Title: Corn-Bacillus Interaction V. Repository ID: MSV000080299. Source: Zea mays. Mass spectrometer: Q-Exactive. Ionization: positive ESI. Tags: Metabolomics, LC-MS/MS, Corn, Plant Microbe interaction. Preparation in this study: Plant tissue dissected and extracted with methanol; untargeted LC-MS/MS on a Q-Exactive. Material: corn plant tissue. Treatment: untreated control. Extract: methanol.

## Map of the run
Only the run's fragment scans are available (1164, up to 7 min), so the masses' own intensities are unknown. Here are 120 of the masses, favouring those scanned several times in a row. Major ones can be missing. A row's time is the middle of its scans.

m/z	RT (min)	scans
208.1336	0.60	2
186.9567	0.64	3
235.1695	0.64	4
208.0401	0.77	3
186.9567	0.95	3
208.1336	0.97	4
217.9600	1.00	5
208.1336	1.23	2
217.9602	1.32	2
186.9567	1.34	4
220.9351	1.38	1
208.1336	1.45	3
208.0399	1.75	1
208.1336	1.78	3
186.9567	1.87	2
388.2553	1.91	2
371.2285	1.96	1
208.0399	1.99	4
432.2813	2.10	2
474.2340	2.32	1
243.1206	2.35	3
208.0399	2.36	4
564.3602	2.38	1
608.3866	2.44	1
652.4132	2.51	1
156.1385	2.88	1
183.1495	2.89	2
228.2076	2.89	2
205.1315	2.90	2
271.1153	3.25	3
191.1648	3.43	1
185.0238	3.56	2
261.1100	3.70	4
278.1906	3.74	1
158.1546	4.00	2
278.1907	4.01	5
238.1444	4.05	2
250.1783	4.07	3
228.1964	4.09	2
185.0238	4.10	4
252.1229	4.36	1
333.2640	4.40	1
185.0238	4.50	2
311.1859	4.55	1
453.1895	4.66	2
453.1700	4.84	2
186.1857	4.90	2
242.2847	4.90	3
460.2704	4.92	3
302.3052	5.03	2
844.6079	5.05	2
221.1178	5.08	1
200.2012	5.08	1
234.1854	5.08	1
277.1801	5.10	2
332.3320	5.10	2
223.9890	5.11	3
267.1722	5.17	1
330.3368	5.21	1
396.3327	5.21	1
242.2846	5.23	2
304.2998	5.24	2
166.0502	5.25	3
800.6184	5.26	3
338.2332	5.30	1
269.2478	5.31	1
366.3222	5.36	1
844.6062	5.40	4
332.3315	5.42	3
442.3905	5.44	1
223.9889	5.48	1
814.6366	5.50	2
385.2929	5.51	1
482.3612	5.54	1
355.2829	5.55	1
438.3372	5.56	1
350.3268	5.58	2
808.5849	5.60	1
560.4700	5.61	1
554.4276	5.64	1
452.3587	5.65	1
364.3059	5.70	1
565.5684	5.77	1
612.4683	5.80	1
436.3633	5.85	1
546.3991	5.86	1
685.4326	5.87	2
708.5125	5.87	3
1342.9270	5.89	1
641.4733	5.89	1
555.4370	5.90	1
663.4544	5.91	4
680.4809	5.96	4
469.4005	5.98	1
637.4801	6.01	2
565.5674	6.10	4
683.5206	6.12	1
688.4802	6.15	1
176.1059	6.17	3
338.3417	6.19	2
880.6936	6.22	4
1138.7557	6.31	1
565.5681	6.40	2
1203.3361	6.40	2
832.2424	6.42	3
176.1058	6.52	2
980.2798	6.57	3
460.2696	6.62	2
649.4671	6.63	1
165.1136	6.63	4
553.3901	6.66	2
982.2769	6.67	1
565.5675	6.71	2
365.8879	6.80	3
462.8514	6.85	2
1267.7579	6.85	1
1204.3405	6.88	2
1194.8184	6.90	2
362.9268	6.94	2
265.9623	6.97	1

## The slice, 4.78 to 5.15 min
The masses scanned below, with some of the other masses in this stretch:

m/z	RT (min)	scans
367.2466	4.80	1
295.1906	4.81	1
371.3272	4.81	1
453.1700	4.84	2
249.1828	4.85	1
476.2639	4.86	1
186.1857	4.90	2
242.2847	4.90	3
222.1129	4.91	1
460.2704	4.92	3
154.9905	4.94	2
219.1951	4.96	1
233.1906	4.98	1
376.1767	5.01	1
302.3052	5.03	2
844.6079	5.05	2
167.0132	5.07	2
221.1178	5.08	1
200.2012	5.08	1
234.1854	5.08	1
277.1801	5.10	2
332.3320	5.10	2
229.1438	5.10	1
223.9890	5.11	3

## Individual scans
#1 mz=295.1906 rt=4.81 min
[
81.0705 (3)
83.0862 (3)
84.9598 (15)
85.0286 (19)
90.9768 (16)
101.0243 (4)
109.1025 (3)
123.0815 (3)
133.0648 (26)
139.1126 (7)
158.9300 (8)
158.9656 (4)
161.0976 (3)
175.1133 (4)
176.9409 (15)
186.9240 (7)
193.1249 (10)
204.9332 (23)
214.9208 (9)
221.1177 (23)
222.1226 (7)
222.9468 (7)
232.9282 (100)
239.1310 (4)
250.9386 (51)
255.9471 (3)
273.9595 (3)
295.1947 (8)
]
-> Tentative composition C17H27O4+. The call may need more than this one scan. Some main peaks are unassigned, so the spectrum may be mixed.

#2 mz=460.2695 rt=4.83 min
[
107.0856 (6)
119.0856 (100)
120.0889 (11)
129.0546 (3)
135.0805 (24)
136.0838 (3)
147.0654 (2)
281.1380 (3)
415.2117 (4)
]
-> Tentative composition C26H38NO6+. This scan alone may not settle the call. Confidence 0.78.
Assigned peaks:
- 107.0856 = C8H11+
- 119.0856 = C9H11+
- 135.0805 = C9H11O+
- 415.2117 = C24H31O6+ (loss of C2H7N)

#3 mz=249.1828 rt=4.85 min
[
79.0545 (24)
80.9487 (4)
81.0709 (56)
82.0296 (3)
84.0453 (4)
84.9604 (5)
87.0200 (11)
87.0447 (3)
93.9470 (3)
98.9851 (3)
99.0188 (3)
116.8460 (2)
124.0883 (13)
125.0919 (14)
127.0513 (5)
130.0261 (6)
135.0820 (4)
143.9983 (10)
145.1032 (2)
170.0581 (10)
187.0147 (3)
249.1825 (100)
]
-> C14H26NaO2+; most likely C14H26O2 as [M+Na]+. No structure assigned. This ion alone may not settle the call. Confidence 0.89.
Assigned peaks:
- 79.0545 = C6H7+
- 81.0709 = C6H9+
- 87.0447 = C4H7O2+
- 249.1825 = C14H26NaO2+ precursor

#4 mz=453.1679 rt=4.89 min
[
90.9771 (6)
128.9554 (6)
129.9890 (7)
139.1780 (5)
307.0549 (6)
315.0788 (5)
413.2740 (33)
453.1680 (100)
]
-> Tentative composition C24H30KO6+. This scan alone may not settle the call.

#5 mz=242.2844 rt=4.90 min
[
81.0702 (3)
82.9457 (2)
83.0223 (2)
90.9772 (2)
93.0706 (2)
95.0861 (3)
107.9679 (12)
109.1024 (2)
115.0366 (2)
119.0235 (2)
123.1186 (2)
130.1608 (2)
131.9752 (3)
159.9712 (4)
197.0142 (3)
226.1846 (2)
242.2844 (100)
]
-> Tentative composition C16H36N+.

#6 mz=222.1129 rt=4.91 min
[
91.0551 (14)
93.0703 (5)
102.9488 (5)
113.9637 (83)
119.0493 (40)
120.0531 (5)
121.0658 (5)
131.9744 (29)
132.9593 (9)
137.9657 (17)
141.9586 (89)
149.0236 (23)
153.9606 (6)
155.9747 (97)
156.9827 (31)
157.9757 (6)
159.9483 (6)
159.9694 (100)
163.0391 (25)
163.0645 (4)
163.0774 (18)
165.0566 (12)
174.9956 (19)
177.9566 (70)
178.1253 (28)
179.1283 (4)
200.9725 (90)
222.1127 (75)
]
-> Tentative composition C12H16NO3+. The call may need more than this one scan. Some main peaks are unassigned, so the spectrum may be mixed.

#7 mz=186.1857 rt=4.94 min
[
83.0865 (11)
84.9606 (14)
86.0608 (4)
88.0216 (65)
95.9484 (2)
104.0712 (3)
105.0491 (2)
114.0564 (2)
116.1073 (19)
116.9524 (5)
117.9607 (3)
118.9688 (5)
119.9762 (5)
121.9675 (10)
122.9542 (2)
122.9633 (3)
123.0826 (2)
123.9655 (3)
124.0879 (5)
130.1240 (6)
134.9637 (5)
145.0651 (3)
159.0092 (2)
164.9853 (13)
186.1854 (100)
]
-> Tentative composition C11H24NO+.

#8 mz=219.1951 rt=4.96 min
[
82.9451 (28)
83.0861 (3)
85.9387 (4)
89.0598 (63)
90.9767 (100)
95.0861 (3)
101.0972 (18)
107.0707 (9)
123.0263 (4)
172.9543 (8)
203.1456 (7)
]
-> Tentative composition C12H27O3+. Some main peaks are unassigned, so the spectrum may be mixed.

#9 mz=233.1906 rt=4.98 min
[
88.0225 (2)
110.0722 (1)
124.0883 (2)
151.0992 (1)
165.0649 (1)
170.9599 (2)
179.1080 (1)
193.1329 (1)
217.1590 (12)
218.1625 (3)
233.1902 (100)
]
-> Tentative composition C16H25O+. Confidence 0.52.
Assigned peaks:
- 217.1590 = C15H21O+ (loss of CH4)
- 233.1902 = C16H25O+ precursor
Structure candidates for C16H24O [M+H]+, most likely first:
- 1-(3,5-ditert-butylphenyl)ethanone, CC(=O)c1cc(C(C)(C)C)cc(C(C)(C)C)c1: 17%
- other: 83%

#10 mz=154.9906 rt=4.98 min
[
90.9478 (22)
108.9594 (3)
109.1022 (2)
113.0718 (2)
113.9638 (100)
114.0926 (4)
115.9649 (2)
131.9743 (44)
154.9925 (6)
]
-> Reads as inorganic or metal-containing ion. Confidence 0.80.

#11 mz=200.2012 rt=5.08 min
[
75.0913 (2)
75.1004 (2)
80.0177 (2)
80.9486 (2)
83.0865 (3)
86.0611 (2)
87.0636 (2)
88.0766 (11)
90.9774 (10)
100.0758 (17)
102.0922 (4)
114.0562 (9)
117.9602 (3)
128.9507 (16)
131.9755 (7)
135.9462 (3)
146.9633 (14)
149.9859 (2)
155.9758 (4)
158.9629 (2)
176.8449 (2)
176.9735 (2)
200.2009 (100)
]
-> C12H26NO+; most likely C12H25NO as [M+H]+. No structure assigned.

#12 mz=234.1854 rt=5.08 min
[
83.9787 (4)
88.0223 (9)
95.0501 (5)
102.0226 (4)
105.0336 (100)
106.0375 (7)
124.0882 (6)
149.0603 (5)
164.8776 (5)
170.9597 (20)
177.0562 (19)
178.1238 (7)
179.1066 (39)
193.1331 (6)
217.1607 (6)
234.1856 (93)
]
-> Tentative composition C15H24NO+. Confidence 0.84.
Assigned peaks:
- 95.0501 = C6H7O+
- 105.0336 = C7H5O+
- 178.1238 = C11H16NO+ (loss of C4H8)
- 234.1856 = C15H24NO+ precursor

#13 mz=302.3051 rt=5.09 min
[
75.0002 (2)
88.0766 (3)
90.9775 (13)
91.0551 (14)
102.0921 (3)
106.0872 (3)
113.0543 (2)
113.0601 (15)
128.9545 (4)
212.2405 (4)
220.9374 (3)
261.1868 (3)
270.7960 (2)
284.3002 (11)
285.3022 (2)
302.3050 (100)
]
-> Ion formula C18H40NO2+; adduct and structure open. This scan alone may not settle the call.

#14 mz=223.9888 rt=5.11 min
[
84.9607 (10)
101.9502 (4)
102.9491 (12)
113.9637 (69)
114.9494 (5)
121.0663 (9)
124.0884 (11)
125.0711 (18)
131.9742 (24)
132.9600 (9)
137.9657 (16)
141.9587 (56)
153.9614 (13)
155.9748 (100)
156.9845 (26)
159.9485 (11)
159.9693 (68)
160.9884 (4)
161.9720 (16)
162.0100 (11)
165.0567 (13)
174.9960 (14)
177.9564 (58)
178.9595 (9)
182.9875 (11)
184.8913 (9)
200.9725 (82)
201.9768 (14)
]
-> Reads as inorganic or metal-containing ion. Confidence 0.80.

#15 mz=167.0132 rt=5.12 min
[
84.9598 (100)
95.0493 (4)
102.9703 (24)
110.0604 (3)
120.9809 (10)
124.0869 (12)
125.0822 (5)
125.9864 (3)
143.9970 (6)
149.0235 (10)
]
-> Reads as inorganic or metal-containing ion. Confidence 0.80.

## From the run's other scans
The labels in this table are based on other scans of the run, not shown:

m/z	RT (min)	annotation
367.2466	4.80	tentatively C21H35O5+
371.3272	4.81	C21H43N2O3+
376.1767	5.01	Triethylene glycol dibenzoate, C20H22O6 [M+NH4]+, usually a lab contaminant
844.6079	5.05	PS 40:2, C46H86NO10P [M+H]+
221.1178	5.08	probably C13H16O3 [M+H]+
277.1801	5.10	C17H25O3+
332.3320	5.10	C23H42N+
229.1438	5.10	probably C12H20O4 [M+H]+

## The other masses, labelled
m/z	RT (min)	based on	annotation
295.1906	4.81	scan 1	tentatively C17H27O4+ (the spectrum may be mixed)
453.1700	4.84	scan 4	tentatively C24H30KO6+
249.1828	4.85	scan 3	probably C14H26O2 [M+Na]+
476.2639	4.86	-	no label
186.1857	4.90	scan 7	tentatively C11H24NO+
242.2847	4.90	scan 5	tentatively C16H36N+
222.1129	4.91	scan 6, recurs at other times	tentatively C12H16NO3+ (the spectrum may be mixed) (perhaps background, or a peak's tail)
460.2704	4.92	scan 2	tentatively C26H38NO6+
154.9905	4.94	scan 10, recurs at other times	probably an inorganic or metal-containing ion (perhaps background, or a peak's tail)
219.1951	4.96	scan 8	tentatively C12H27O3+ (the spectrum may be mixed)
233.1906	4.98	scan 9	tentatively C16H25O+
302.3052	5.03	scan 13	probably C18H40NO2+
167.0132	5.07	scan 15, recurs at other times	probably an inorganic or metal-containing ion (perhaps background, or a peak's tail)
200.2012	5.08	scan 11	probably C12H25NO [M+H]+
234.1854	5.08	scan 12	tentatively C15H24NO+
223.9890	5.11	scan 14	probably an inorganic or metal-containing ion